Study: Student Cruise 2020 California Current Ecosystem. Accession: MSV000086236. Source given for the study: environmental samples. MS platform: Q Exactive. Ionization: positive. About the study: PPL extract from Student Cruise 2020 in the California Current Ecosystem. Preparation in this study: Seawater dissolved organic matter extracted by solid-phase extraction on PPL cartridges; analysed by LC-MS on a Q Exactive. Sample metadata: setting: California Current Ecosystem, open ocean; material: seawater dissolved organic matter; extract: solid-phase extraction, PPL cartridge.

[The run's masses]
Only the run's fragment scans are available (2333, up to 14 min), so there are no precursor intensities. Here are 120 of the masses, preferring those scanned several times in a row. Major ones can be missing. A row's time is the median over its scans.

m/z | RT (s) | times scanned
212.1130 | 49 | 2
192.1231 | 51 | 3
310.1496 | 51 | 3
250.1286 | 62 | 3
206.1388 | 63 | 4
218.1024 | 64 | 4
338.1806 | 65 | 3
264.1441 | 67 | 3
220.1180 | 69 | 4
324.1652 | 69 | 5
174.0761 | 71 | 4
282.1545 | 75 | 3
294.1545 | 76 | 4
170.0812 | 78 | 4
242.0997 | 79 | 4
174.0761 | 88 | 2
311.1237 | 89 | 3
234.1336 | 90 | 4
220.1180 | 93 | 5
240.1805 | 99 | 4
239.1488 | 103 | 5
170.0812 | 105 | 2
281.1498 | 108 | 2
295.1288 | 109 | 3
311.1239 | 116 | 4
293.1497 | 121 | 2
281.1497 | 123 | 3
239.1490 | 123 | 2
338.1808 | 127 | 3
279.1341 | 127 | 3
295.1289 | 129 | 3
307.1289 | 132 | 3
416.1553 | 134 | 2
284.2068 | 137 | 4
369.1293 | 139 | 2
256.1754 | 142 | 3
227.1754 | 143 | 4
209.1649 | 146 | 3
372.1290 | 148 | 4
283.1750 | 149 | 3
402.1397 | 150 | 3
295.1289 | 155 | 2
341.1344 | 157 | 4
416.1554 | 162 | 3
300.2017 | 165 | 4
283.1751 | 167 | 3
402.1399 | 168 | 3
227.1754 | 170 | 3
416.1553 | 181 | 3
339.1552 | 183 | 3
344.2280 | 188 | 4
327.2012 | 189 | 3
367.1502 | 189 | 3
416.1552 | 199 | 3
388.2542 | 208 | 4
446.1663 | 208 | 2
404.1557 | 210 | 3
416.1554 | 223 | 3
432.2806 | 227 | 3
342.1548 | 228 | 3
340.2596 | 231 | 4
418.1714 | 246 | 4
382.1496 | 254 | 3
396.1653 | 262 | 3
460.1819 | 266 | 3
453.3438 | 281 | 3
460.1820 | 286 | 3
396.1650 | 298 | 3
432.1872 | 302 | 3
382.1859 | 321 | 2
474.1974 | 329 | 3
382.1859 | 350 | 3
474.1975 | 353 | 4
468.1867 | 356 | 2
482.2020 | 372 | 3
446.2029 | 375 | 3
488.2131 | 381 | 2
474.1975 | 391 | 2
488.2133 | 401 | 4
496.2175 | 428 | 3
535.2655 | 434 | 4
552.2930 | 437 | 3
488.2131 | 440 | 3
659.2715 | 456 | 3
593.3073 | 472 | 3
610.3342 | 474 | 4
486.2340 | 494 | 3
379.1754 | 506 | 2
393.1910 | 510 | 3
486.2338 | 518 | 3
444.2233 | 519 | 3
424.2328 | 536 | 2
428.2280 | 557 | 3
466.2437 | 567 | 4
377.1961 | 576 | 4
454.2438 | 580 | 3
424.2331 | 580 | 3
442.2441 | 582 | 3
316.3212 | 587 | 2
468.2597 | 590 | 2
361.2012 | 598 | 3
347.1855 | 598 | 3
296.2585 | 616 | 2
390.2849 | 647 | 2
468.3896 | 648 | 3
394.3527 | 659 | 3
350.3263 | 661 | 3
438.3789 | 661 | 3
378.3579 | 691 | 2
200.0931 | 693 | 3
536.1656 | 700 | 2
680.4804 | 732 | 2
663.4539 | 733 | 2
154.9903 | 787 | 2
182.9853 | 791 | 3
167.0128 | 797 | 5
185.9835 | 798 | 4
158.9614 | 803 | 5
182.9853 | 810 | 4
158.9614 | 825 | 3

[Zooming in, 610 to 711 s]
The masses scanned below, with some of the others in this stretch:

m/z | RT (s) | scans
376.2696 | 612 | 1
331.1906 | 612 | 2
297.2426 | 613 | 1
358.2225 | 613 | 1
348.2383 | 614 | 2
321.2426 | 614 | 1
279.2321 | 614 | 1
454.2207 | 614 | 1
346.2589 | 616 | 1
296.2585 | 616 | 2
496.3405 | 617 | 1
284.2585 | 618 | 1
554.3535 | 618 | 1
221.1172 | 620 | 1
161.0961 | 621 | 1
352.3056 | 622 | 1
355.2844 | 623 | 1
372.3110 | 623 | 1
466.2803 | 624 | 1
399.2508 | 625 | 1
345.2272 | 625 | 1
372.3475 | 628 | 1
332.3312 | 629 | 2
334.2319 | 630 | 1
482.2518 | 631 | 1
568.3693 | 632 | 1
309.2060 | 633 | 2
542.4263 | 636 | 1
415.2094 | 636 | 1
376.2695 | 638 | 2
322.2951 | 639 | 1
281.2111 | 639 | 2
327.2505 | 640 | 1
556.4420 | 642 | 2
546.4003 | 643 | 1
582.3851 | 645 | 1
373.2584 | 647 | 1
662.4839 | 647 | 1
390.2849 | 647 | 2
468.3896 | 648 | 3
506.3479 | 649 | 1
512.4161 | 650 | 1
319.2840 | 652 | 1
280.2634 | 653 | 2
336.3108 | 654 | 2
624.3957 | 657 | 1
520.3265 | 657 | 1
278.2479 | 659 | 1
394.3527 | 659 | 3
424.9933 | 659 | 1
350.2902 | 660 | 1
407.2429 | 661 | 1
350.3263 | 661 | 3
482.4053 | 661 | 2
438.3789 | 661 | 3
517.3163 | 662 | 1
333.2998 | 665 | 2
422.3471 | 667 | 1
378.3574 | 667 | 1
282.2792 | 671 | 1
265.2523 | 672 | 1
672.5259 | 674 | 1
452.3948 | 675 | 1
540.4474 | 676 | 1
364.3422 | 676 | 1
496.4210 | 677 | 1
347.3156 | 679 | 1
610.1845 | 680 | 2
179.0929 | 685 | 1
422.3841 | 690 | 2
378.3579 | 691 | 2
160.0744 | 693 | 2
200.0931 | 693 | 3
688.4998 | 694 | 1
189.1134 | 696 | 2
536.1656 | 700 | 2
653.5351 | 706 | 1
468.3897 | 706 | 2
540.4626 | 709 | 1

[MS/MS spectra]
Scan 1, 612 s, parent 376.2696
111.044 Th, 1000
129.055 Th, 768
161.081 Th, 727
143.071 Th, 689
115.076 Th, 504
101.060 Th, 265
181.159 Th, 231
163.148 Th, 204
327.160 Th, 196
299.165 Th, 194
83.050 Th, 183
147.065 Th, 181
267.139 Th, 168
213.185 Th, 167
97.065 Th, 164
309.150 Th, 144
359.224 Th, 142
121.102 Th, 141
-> C19H38NO6+; most likely C19H34O6 as [M+NH4]+. No structure assigned. Confidence 0.96. Likely class: Fatty Acyls.
Fragment ions: m/z 83.050 C5H7O+; m/z 97.065 C6H9O+; m/z 101.060 C5H9O2+; m/z 111.044 C6H7O2+; m/z 115.076 C6H11O2+; m/z 121.102 C9H13+; m/z 129.055 C6H9O3+; m/z 143.071 C7H11O3+; m/z 147.065 C6H11O4+; m/z 161.081 C7H13O4+; m/z 163.148 C12H19+; m/z 181.159 C12H21O+

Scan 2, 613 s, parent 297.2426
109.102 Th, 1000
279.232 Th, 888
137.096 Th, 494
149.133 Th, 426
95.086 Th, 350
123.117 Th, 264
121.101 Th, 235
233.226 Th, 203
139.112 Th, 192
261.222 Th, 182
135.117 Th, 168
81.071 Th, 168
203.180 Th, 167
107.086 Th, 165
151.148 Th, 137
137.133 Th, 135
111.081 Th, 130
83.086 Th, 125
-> C18H33O3+; most likely C18H32O3 as [M+H]+. No structure assigned. Confidence 0.76.
Fragment ions: m/z 81.071 C6H9+; m/z 83.086 C6H11+; m/z 95.086 C7H11+; m/z 107.086 C8H11+; m/z 109.102 C8H13+; m/z 111.081 C7H11O+; m/z 121.101 C9H13+; m/z 123.117 C9H15+; m/z 135.117 C10H15+; m/z 137.096 C9H13O+; m/z 137.133 C10H17+; m/z 139.112 C9H15O+; m/z 149.133 C11H17+; m/z 151.148 C11H19+; m/z 203.180 C15H23+; m/z 233.226 C17H29+ (CH2O2 + H2O lost); m/z 261.222 C18H29O+ (2 H2O lost); m/z 279.232 C18H31O2+ (H2O lost)

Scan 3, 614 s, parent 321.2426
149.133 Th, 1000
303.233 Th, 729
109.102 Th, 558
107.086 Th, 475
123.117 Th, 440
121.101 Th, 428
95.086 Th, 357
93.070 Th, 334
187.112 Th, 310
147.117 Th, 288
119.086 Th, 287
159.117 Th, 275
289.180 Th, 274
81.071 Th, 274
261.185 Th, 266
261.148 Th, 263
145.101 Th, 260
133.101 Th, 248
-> The ion is C20H33O3+. Confidence 1.00. Likely class: Prenol lipids.
Fragment ions: m/z 81.071 C6H9+; m/z 93.070 C7H9+; m/z 95.086 C7H11+; m/z 107.086 C8H11+; m/z 109.102 C8H13+; m/z 119.086 C9H11+; m/z 121.101 C9H13+; m/z 123.117 C9H15+; m/z 133.101 C10H13+; m/z 145.101 C11H13+; m/z 147.117 C11H15+; m/z 149.133 C11H17+; m/z 159.117 C12H15+; m/z 261.185 C17H25O2+ (C3H8O lost); m/z 303.233 C20H31O2+ (H2O lost)

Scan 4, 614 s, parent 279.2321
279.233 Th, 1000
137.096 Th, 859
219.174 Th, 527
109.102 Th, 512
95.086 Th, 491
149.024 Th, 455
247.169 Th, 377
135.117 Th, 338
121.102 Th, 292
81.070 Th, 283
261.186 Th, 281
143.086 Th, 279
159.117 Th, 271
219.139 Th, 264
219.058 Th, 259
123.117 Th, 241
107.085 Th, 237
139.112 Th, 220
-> Comes out with scan 2, and the two masses fit one molecule, C18H32O3, as [M+H]+ there and [M+H-H2O]+ here. The ion is then C18H31O2+.
Fragment ions: m/z 81.070 C6H9+; m/z 95.086 C7H11+; m/z 107.085 C8H11+; m/z 109.102 C8H13+; m/z 121.102 C9H13+; m/z 123.117 C9H15+; m/z 135.117 C10H15+; m/z 137.096 C9H13O+; m/z 139.112 C9H15O+; m/z 143.086 C11H11+; m/z 219.174 C15H23O+ (C3H8O lost); m/z 279.233 C18H31O2+ (precursor)

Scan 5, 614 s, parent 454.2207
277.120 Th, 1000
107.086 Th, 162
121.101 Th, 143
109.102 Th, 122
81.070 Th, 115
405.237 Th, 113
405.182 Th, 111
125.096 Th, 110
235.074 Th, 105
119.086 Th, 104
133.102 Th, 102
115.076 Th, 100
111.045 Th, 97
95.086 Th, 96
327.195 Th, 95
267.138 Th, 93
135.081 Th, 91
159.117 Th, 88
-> Small ions: 159.117 C12H15+, 135.081 C9H11O+, 133.102 C10H13+, 125.096 C8H13O+, 121.101 C9H13+, 119.086 C9H11+, 115.076 C6H11O2+, 111.045 C6H7O2+, 109.102 C8H13+, 107.086 C8H11+, 95.086 C7H11+, 81.070 C6H9+. No confident formula. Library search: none.

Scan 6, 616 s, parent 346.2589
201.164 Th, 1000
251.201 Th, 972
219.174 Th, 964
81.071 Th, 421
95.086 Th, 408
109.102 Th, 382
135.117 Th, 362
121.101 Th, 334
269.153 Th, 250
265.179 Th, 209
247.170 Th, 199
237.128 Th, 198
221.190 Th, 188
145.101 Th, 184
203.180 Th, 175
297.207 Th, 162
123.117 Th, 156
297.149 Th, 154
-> C18H36NO5+; most likely C18H32O5 as [M+NH4]+. No structure assigned. Confidence 0.98.
Fragment ions: m/z 81.071 C6H9+; m/z 95.086 C7H11+; m/z 109.102 C8H13+; m/z 121.101 C9H13+; m/z 123.117 C9H15+; m/z 135.117 C10H15+; m/z 145.101 C11H13+; m/z 201.164 C15H21+; m/z 203.180 C15H23+; m/z 219.174 C15H23O+; m/z 221.190 C15H25O+; m/z 247.170 C16H23O2+; m/z 251.201 C16H27O2+; m/z 297.207 C17H29O4+

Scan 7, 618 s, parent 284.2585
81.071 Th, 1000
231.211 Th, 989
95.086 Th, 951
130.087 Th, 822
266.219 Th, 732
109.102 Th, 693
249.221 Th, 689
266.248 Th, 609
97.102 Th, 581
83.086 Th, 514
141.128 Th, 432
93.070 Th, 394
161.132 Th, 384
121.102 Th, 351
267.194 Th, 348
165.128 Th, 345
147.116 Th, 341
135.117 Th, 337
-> The ion is C17H34NO2+. Confidence 0.99.
Fragment ions: m/z 81.071 C6H9+; m/z 83.086 C6H11+; m/z 93.070 C7H9+; m/z 95.086 C7H11+; m/z 97.102 C7H13+; m/z 109.102 C8H13+; m/z 121.102 C9H13+; m/z 130.087 C6H12NO2+; m/z 135.117 C10H15+; m/z 141.128 C9H17O+; m/z 231.211 C17H27+ (2 H2O + NH3 lost); m/z 266.248 C17H32NO+ (H2O lost)

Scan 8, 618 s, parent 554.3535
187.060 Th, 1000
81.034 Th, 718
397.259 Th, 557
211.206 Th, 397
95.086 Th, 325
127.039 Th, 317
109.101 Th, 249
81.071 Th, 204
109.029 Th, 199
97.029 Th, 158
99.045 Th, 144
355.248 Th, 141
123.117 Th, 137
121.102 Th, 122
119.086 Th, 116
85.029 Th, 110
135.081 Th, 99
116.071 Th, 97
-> C26H52NO11+; most likely C26H48O11 as [M+NH4]+. No structure assigned. Confidence 0.96. Likely class: Saccharolipids.
Fragment ions: m/z 81.034 C5H5O+; m/z 81.071 C6H9+; m/z 85.029 C4H5O2+; m/z 95.086 C7H11+; m/z 97.029 C5H5O2+; m/z 99.045 C5H7O2+; m/z 109.029 C6H5O2+; m/z 109.101 C8H13+; m/z 119.086 C9H11+; m/z 121.102 C9H13+; m/z 123.117 C9H15+; m/z 127.039 C6H7O3+; m/z 135.081 C9H11O+; m/z 187.060 C8H11O5+; m/z 211.206 C14H27O+

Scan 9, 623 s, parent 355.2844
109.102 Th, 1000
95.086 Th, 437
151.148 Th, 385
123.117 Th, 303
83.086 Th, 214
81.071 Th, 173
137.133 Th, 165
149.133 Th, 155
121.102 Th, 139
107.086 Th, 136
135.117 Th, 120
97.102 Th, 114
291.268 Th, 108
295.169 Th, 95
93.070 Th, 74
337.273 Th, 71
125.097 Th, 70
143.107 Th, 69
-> C21H39O4+; most likely C21H38O4 as [M+H]+. No structure assigned. Confidence 0.80.
Fragment ions: m/z 81.071 C6H9+; m/z 83.086 C6H11+; m/z 93.070 C7H9+; m/z 95.086 C7H11+; m/z 97.102 C7H13+; m/z 107.086 C8H11+; m/z 109.102 C8H13+; m/z 121.102 C9H13+; m/z 123.117 C9H15+; m/z 125.097 C8H13O+; m/z 135.117 C10H15+; m/z 137.133 C10H17+; m/z 143.107 C8H15O2+; m/z 149.133 C11H17+; m/z 151.148 C11H19+

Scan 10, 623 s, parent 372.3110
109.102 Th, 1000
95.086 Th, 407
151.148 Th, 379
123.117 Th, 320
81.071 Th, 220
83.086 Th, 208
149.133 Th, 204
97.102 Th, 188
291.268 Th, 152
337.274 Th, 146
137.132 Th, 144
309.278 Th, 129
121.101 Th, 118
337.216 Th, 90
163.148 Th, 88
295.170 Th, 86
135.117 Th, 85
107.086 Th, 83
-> Comes out with scan 9, and together they fit one molecule, C21H38O4, as [M+H]+ there and [M+NH4]+ here. So this ion is probably C21H42NO4+.
Fragment ions: m/z 81.071 C6H9+; m/z 83.086 C6H11+; m/z 95.086 C7H11+; m/z 97.102 C7H13+; m/z 107.086 C8H11+; m/z 109.102 C8H13+; m/z 121.101 C9H13+; m/z 123.117 C9H15+; m/z 135.117 C10H15+; m/z 137.132 C10H17+; m/z 149.133 C11H17+; m/z 151.148 C11H19+; m/z 163.148 C12H19+; m/z 291.268 C20H35O+

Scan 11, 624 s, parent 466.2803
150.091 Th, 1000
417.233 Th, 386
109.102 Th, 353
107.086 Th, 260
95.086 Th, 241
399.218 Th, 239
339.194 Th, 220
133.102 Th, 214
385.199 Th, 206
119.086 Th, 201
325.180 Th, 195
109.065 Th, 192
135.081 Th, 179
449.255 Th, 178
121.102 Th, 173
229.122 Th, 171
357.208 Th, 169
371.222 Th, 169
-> The ion is C25H40NO7+. Confidence 0.99.
Fragment ions: m/z 95.086 C7H11+; m/z 107.086 C8H11+; m/z 109.065 C7H9O+; m/z 109.102 C8H13+; m/z 119.086 C9H11+; m/z 121.102 C9H13+; m/z 133.102 C10H13+; m/z 135.081 C9H11O+; m/z 150.091 C9H12NO+; m/z 357.208 C22H29O4+; m/z 371.222 C23H31O4+; m/z 399.218 C24H31O5+; m/z 449.255 C25H37O7+ (NH3 lost)

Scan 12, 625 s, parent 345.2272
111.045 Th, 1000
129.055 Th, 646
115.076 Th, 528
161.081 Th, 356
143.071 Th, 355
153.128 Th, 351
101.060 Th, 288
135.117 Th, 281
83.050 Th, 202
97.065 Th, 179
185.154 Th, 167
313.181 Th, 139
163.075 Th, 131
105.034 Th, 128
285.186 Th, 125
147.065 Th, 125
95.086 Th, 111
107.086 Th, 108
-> C18H33O6+; most likely C18H32O6 as [M+H]+. No structure assigned. Confidence 0.97. Likely class: Fatty Acyls.
Fragment ions: m/z 83.050 C5H7O+; m/z 95.086 C7H11+; m/z 97.065 C6H9O+; m/z 101.060 C5H9O2+; m/z 105.034 C7H5O+; m/z 107.086 C8H11+; m/z 111.045 C6H7O2+; m/z 115.076 C6H11O2+; m/z 129.055 C6H9O3+; m/z 135.117 C10H15+; m/z 143.071 C7H11O3+; m/z 147.065 C6H11O4+; m/z 153.128 C10H17O+; m/z 161.081 C7H13O4+; m/z 163.075 C10H11O2+; m/z 185.154 C11H21O2+

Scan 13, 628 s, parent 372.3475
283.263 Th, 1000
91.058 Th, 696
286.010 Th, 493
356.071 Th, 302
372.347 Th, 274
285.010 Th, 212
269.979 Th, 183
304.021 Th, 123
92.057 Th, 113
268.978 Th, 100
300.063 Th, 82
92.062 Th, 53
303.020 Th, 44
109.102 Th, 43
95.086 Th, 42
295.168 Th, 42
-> Tentative composition C22H46NO3+. This spectrum alone may not be enough to confirm it. Some main peaks are unassigned, so the spectrum may be mixed.

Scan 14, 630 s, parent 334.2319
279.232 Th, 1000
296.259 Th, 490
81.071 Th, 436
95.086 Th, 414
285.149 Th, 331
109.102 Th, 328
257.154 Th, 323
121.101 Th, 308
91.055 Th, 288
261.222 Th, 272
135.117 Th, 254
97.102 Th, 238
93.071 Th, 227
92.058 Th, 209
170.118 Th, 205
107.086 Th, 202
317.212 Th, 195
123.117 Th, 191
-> Small ions: 135.117 C10H15+, 123.117 C9H15+, 121.101 C9H13+, 109.102 C8H13+, 107.086 C8H11+, 97.102 C7H13+, 95.086 C7H11+, 93.071 C7H9+, 91.055 C7H7+, 81.071 C6H9+. Often a marker: 91.055 (benzyl or tropylium); isomers are possible. No confident formula. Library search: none.

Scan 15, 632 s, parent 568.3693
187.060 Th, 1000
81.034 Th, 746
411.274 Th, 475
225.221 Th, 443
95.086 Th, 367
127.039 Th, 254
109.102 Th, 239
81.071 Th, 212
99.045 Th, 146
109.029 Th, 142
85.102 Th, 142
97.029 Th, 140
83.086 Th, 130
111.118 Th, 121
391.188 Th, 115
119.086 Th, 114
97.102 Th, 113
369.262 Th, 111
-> C27H54NO11+; most likely C27H50O11 as [M+NH4]+. No structure assigned. Confidence 0.96. Likely class: Saccharolipids.
Fragment ions: m/z 81.034 C5H5O+; m/z 81.071 C6H9+; m/z 83.086 C6H11+; m/z 85.102 C6H13+; m/z 95.086 C7H11+; m/z 97.029 C5H5O2+; m/z 97.102 C7H13+; m/z 99.045 C5H7O2+; m/z 109.029 C6H5O2+; m/z 109.102 C8H13+; m/z 111.118 C8H15+; m/z 119.086 C9H11+; m/z 127.039 C6H7O3+; m/z 187.060 C8H11O5+

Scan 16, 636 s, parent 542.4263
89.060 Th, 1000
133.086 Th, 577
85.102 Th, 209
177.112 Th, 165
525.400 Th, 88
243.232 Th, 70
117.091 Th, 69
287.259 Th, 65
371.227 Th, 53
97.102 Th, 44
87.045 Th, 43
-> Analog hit: Polidocanol | CCCCCCCCCCCCOCCOCCOCCOCCOCCOCCOCCOCCOCCO | [M+NH4]+ | delta -58.0419 | -C3H6O. (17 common, 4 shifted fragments) That gives C27H56O9 ([M+NH4]+). The scaffold is a hypothesis.
Fragment ions: m/z 85.102 C6H13+; m/z 87.045 C4H7O2+; m/z 89.060 C4H9O2+; m/z 97.102 C7H13+; m/z 117.091 C6H13O2+; m/z 133.086 C6H13O3+; m/z 177.112 C8H17O4+; m/z 243.232 C15H31O2+

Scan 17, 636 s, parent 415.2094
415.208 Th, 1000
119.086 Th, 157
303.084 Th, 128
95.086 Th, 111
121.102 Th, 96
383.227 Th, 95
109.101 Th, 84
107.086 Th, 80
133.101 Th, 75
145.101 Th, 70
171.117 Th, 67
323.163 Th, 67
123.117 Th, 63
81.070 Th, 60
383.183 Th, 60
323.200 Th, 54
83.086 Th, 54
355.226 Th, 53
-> C22H32NaO6+; most likely C22H32O6 as [M+Na]+. No structure assigned. Confidence 0.91.
Fragment ions: m/z 81.070 C6H9+; m/z 83.086 C6H11+; m/z 95.086 C7H11+; m/z 107.086 C8H11+; m/z 109.101 C8H13+; m/z 119.086 C9H11+; m/z 121.102 C9H13+; m/z 123.117 C9H15+; m/z 133.101 C10H13+; m/z 145.101 C11H13+; m/z 171.117 C13H15+; m/z 323.163 C19H24NaO3+ (C3H8O3 lost); m/z 323.200 C20H28NaO2+ (C2H4O4 lost); m/z 415.208 C22H32NaO6+ (precursor)

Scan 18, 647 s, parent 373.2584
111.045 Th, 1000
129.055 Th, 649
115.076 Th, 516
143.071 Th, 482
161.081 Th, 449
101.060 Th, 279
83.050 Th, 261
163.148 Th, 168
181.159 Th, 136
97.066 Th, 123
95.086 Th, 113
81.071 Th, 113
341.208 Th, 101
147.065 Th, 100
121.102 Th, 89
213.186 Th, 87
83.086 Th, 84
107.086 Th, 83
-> C20H37O6+; most likely C20H36O6 as [M+H]+. No structure assigned. Confidence 0.98. Likely class: Fatty Acyls.
Fragment ions: m/z 81.071 C6H9+; m/z 83.050 C5H7O+; m/z 83.086 C6H11+; m/z 95.086 C7H11+; m/z 97.066 C6H9O+; m/z 101.060 C5H9O2+; m/z 107.086 C8H11+; m/z 111.045 C6H7O2+; m/z 115.076 C6H11O2+; m/z 121.102 C9H13+; m/z 129.055 C6H9O3+; m/z 143.071 C7H11O3+; m/z 147.065 C6H11O4+; m/z 161.081 C7H13O4+; m/z 163.148 C12H19+; m/z 181.159 C12H21O+; m/z 213.186 C13H25O2+

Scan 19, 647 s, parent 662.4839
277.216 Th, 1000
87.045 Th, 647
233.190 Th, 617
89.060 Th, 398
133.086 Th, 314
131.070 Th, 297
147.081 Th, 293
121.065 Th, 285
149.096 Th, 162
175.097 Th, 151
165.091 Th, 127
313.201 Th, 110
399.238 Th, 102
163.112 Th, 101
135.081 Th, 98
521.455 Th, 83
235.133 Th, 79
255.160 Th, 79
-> C35H68NO10+; most likely C35H64O10 as [M+NH4]+. No structure assigned. Confidence 0.96.
Fragment ions: m/z 87.045 C4H7O2+; m/z 121.065 C8H9O+; m/z 131.070 C6H11O3+; m/z 135.081 C9H11O+; m/z 147.081 C10H11O+; m/z 149.096 C10H13O+; m/z 163.112 C11H15O+; m/z 165.091 C10H13O2+; m/z 175.097 C8H15O4+; m/z 233.190 C16H25O+; m/z 255.160 C14H23O4+; m/z 277.216 C18H29O2+; m/z 313.201 C17H29O5+

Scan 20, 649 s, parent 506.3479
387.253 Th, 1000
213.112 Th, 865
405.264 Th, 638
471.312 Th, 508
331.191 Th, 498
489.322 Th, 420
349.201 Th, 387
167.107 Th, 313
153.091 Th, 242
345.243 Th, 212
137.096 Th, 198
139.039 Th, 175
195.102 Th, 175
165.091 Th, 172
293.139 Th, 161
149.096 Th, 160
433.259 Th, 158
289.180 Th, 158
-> C29H48NO6+; most likely C29H44O6 as [M+NH4]+. No structure assigned. Confidence 0.98.
Fragment ions: m/z 137.096 C9H13O+; m/z 139.039 C7H7O3+; m/z 149.096 C10H13O+; m/z 153.091 C9H13O2+; m/z 165.091 C10H13O2+; m/z 167.107 C10H15O2+; m/z 195.102 C11H15O3+; m/z 213.112 C11H17O4+; m/z 289.180 C18H25O3+; m/z 293.139 C16H21O5+; m/z 331.191 C20H27O4+; m/z 345.243 C22H33O3+; m/z 349.201 C20H29O5+; m/z 387.253 C24H35O4+; m/z 433.259 C25H37O6+ (C4H11N lost); m/z 471.312 C29H43O5+ (H2O + NH3 lost); m/z 489.322 C29H45O6+ (NH3 lost)

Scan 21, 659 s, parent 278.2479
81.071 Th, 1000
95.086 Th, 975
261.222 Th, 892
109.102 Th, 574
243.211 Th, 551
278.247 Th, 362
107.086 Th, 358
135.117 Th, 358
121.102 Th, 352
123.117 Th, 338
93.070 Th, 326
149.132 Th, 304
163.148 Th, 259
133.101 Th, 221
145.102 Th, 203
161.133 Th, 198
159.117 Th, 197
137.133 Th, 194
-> The ion is C18H32NO+. Confidence 0.96.
Fragment ions: m/z 81.071 C6H9+; m/z 93.070 C7H9+; m/z 95.086 C7H11+; m/z 107.086 C8H11+; m/z 109.102 C8H13+; m/z 121.102 C9H13+; m/z 123.117 C9H15+; m/z 133.101 C10H13+; m/z 135.117 C10H15+; m/z 137.133 C10H17+; m/z 145.102 C11H13+; m/z 149.132 C11H17+; m/z 161.133 C12H17+; m/z 163.148 C12H19+; m/z 261.222 C18H29O+ (NH3 lost); m/z 278.247 C18H32NO+ (precursor)

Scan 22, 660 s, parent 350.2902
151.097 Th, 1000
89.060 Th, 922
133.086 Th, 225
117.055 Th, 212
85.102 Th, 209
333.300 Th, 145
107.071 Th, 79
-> C18H40NO5+; most likely C18H36O5 as [M+NH4]+. No structure assigned. Confidence 0.96. Likely class: Carboxylic acids and derivatives.
Fragment ions: m/z 85.102 C6H13+; m/z 107.071 C4H11O3+; m/z 117.055 C5H9O3+; m/z 151.097 C6H15O4+
Structure candidates for C18H36O5 [M+NH4]+, most likely first: CCCCCCCCCCCOCCOCCOCC(=O)OC (in silico) (0.08); CCCCCCCCCCCOCCOCCOCCOC=O (in silico) (0.04); not listed (0.88)

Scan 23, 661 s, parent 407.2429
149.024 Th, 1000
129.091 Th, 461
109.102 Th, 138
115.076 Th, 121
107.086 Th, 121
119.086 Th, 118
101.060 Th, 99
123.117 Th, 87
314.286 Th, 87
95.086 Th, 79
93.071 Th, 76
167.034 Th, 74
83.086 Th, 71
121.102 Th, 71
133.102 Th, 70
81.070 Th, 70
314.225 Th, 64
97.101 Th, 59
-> The ion is C23H35O6+. Confidence 0.91.
Fragment ions: m/z 81.070 C6H9+; m/z 83.086 C6H11+; m/z 93.071 C7H9+; m/z 95.086 C7H11+; m/z 97.101 C7H13+; m/z 101.060 C5H9O2+; m/z 107.086 C8H11+; m/z 109.102 C8H13+; m/z 115.076 C6H11O2+; m/z 119.086 C9H11+; m/z 121.102 C9H13+; m/z 123.117 C9H15+; m/z 129.091 C7H13O2+; m/z 133.102 C10H13+; m/z 149.024 C8H5O3+; m/z 167.034 C8H7O4+

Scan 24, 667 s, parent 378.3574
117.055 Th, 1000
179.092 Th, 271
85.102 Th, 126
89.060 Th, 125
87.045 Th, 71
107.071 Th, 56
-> Small ions: 117.055 C5H9O3+, 107.071 C4H11O3+, 89.060 C4H9O2+, 87.045 C4H7O2+, 85.102 C6H13+. No confident formula. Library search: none.

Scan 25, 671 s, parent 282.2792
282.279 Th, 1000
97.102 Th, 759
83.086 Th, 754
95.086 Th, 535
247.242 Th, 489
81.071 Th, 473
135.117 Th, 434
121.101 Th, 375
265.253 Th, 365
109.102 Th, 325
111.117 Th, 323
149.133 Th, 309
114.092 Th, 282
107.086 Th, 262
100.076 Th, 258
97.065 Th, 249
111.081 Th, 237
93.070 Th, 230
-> Tentatively the lipid FA 18:1 amide (C18H35NO, [M+H]+). Confidence 0.52.
Fragment ions: m/z 81.071 C6H9+; m/z 83.086 C6H11+; m/z 93.070 C7H9+; m/z 95.086 C7H11+; m/z 97.065 C6H9O+; m/z 97.102 C7H13+; m/z 100.076 C5H10NO+; m/z 107.086 C8H11+; m/z 109.102 C8H13+; m/z 111.081 C7H11O+; m/z 111.117 C8H15+; m/z 114.092 C6H12NO+; m/z 121.101 C9H13+; m/z 135.117 C10H15+; m/z 149.133 C11H17+; m/z 247.242 C18H31+ (H2O + NH3 lost); m/z 265.253 C18H33O+ (NH3 lost); m/z 282.279 C18H36NO+ (precursor)

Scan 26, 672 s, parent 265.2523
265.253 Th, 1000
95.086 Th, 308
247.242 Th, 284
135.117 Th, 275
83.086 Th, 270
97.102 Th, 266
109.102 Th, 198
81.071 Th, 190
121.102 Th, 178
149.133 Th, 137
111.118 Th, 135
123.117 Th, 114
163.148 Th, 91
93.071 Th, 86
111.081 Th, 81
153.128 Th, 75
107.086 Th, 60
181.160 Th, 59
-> Appears at about the same time as scan 25, and the two masses fit one molecule, C18H35NO, as [M+H]+ there and [M+H-NH3]+ here. That would make the ion C18H33O+.
Fragment ions: m/z 81.071 C6H9+; m/z 83.086 C6H11+; m/z 93.071 C7H9+; m/z 95.086 C7H11+; m/z 97.102 C7H13+; m/z 107.086 C8H11+; m/z 109.102 C8H13+; m/z 111.081 C7H11O+; m/z 111.118 C8H15+; m/z 121.102 C9H13+; m/z 123.117 C9H15+; m/z 135.117 C10H15+; m/z 149.133 C11H17+; m/z 153.128 C10H17O+; m/z 163.148 C12H19+; m/z 181.160 C12H21O+ (C6H12 lost); m/z 247.242 C18H31+ (H2O lost); m/z 265.253 C18H33O+ (precursor)

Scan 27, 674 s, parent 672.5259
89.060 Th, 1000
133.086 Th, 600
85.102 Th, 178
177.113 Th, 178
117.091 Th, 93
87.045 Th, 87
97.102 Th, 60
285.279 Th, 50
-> C34H74NO11+; most likely C34H70O11 as [M+NH4]+. No structure assigned. Confidence 0.96. Likely class: Organooxygen compounds.
Fragment ions: m/z 85.102 C6H13+; m/z 87.045 C4H7O2+; m/z 89.060 C4H9O2+; m/z 97.102 C7H13+; m/z 117.091 C6H13O2+; m/z 133.086 C6H13O3+; m/z 177.113 C8H17O4+; m/z 285.279 C18H37O2+
Structure candidates for C34H70O11 [M+NH4]+, most likely first: CCCCCCCCCCCCCCOCCOCCOCCOCCOCCOCCOCCOCCOCCOCCO (0.50); not listed (0.50)

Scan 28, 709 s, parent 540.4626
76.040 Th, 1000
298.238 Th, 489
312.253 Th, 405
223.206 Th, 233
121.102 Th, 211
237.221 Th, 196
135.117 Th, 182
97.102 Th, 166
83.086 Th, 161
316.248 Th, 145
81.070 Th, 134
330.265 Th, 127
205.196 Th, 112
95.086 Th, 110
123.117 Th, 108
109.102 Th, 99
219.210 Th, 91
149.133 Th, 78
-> Tentatively CC(C)CCCCCCCCCCCC(=O)OC(CCCCCCCCCC(C)C)CC(=O)NCC(=O)O or a related isomer (C32H61NO5, [M+H]+). Confidence 0.52. Likely class: Carboxylic acids and derivatives.
Fragment ions: m/z 76.040 C2H6NO2+; m/z 81.070 C6H9+; m/z 83.086 C6H11+; m/z 95.086 C7H11+; m/z 97.102 C7H13+; m/z 109.102 C8H13+; m/z 121.102 C9H13+; m/z 123.117 C9H15+; m/z 135.117 C10H15+; m/z 149.133 C11H17+; m/z 205.196 C15H25+; m/z 223.206 C15H27O+; m/z 237.221 C16H29O+; m/z 298.238 C17H32NO3+; m/z 330.265 C18H36NO4+
Structure candidates for C32H61NO5 [M+H]+, most likely first: CC(C)CCCCCCCCCCCC(=O)OC(CCCCCCCCCC(C)C)CC(=O)NCC(=O)O (0.26); 2-(8-pentadecanoyloxypentadecanoylamino)acetic acid, CCCCCCCCCCCCCCC(=O)OC(CCCCCCC)CCCCCCC(=O)NCC(=O)O (0.06); CC(C)CCCCCCCCCCC(=O)OC(CCCCCCCCCCC(C)C)CC(=O)NCC(=O)O (0.04); not listed (0.64)

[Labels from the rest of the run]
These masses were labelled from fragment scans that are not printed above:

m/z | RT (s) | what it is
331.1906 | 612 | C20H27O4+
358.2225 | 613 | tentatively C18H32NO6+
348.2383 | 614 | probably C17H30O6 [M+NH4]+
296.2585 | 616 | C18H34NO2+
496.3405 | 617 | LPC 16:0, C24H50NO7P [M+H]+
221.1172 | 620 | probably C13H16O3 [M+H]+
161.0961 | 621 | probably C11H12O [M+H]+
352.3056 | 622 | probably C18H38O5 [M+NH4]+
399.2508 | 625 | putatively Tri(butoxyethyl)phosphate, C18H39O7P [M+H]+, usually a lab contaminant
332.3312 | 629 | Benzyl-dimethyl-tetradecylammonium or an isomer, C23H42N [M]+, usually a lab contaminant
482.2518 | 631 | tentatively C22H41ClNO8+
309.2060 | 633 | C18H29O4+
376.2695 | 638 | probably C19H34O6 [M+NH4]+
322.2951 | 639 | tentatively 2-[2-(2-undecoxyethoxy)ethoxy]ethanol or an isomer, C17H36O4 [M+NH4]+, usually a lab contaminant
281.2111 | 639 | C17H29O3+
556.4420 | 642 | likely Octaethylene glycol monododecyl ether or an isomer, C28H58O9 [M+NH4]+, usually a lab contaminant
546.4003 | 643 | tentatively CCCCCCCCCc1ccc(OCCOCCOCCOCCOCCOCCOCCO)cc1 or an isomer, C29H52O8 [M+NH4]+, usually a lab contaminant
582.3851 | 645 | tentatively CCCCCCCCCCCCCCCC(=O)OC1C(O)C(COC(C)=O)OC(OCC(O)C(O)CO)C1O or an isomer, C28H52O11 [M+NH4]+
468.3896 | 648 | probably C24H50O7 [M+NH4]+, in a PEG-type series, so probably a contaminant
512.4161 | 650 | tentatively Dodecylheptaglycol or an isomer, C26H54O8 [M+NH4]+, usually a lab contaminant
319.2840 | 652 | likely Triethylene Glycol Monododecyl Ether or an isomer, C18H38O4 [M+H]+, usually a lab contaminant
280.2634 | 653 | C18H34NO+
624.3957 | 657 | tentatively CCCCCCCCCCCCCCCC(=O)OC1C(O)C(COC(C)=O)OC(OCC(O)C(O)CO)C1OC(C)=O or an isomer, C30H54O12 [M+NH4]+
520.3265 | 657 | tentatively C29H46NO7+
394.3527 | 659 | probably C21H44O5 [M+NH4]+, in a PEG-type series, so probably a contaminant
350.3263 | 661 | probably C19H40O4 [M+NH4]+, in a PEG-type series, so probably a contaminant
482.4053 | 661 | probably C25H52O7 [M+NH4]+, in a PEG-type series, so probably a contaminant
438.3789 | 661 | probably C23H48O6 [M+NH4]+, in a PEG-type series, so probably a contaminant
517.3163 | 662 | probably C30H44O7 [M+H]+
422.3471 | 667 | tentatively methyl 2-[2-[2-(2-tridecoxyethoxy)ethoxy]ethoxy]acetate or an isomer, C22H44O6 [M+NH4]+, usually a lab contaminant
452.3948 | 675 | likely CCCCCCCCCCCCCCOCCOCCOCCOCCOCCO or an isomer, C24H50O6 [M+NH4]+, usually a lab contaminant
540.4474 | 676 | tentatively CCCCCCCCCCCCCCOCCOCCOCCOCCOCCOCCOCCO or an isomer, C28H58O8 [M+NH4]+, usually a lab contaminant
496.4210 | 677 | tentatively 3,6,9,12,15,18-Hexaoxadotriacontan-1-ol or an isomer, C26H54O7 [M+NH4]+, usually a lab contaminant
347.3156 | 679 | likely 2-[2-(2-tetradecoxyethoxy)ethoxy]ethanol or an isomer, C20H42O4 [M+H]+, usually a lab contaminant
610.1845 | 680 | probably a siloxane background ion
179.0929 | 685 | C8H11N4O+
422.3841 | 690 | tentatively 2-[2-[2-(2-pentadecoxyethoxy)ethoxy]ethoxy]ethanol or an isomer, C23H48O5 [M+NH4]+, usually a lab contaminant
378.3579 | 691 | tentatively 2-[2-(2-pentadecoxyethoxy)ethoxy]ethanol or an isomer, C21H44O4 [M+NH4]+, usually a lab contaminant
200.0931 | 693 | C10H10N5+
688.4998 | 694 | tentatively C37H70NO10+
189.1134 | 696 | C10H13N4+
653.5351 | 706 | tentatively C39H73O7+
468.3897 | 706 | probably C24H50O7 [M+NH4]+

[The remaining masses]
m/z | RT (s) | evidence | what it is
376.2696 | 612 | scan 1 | probably C19H34O6 [M+NH4]+
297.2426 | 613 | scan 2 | probably C18H32O3 [M+H]+
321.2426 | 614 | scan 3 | C20H33O3+
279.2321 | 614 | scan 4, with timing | probably [M+H-H2O]+ of the molecule that gives 297.2426 (C18H32O3)
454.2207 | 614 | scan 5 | not assigned
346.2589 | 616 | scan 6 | probably C18H32O5 [M+NH4]+
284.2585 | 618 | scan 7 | C17H34NO2+
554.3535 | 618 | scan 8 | probably C26H48O11 [M+NH4]+
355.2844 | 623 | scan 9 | probably C21H38O4 [M+H]+
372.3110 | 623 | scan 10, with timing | probably [M+NH4]+ of the molecule that gives 355.2844 (C21H38O4)
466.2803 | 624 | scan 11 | C25H40NO7+
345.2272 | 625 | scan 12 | probably C18H32O6 [M+H]+
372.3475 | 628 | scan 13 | tentatively C22H46NO3+ (the spectrum may be mixed)
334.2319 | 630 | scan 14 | not assigned
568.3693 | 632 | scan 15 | probably C27H50O11 [M+NH4]+
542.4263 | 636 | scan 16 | probably C27H56O9 [M+NH4]+, in a PEG-type series, so probably a contaminant
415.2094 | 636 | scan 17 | probably C22H32O6 [M+Na]+
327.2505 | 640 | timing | probably [M+Na]+ of the molecule that gives 322.2951 (tentatively 2-[2-(2-undecoxyethoxy)ethoxy]ethanol or an isomer), usually a lab contaminant
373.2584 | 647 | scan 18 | probably C20H36O6 [M+H]+
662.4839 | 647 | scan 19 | probably C35H64O10 [M+NH4]+
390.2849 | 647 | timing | probably [M+NH4]+ of the molecule that gives 373.2584 (C20H36O6)
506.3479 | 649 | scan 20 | probably C29H44O6 [M+NH4]+
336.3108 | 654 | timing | probably [M+NH4]+ of the molecule that gives 319.2840 (likely Triethylene Glycol Monododecyl Ether or an isomer), usually a lab contaminant
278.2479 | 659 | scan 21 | C18H32NO+
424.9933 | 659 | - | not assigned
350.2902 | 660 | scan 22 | probably C18H36O5 [M+NH4]+
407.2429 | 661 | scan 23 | C23H35O6+
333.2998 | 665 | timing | probably [M+H]+ of the molecule that gives 350.3263 (C19H40O4), in a PEG-type series, so probably a contaminant
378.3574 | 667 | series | probably an ethoxylated polymer, in a series 44.026 Da apart in neutral mass
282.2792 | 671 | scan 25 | tentatively FA 18:1 amide, C18H35NO [M+H]+, usually a lab contaminant
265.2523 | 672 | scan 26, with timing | probably [M+H-NH3]+ of the molecule that gives 282.2792 (tentatively FA 18:1 amide), usually a lab contaminant
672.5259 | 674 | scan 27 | probably C34H70O11 [M+NH4]+
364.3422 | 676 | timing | probably [M+NH4]+ of the molecule that gives 347.3156 (likely 2-[2-(2-tetradecoxyethoxy)ethoxy]ethanol or an isomer), usually a lab contaminant
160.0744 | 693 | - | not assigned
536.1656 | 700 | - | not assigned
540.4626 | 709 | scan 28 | tentatively CC(C)CCCCCCCCCCCC(=O)OC(CCCCCCCCCC(C)C)CC(=O)NCC(=O)O or an isomer, C32H61NO5 [M+H]+

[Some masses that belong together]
- At 613 s, 2 masses probably come from one molecule, C18H32O3: 297.2426 [M+H]+ and 279.2321 [M+H-H2O]+.
- At 623 s, 2 masses probably come from one molecule, C21H38O4: 355.2844 [M+H]+ and 372.3110 [M+NH4]+.
- At 639 s, 2 masses probably come from one molecule, tentatively 2-[2-(2-undecoxyethoxy)ethoxy]ethanol or an isomer (C17H36O4), usually a lab contaminant: 322.2951 [M+NH4]+ and 327.2505 [M+Na]+.
- At 647 s, 2 masses probably come from one molecule, C20H36O6: 373.2584 [M+H]+ and 390.2849 [M+NH4]+.
- At 652 s, 2 masses probably come from one molecule, likely Triethylene Glycol Monododecyl Ether or an isomer (C18H38O4), usually a lab contaminant: 319.2840 [M+H]+ and 336.3108 [M+NH4]+.
- At 661 s, 2 masses probably come from one molecule, C19H40O4, in a PEG-type series, so probably a contaminant: 350.3263 [M+NH4]+ and 333.2998 [M+H]+.
- At 671 s, 2 masses probably come from one molecule, tentatively FA 18:1 amide (C18H35NO), usually a lab contaminant: 282.2792 [M+H]+ and 265.2523 [M+H-NH3]+.
- At 679 s, 2 masses probably come from one molecule, likely 2-[2-(2-tetradecoxyethoxy)ethoxy]ethanol or an isomer (C20H42O4), usually a lab contaminant: 347.3156 [M+H]+ and 364.3422 [M+NH4]+.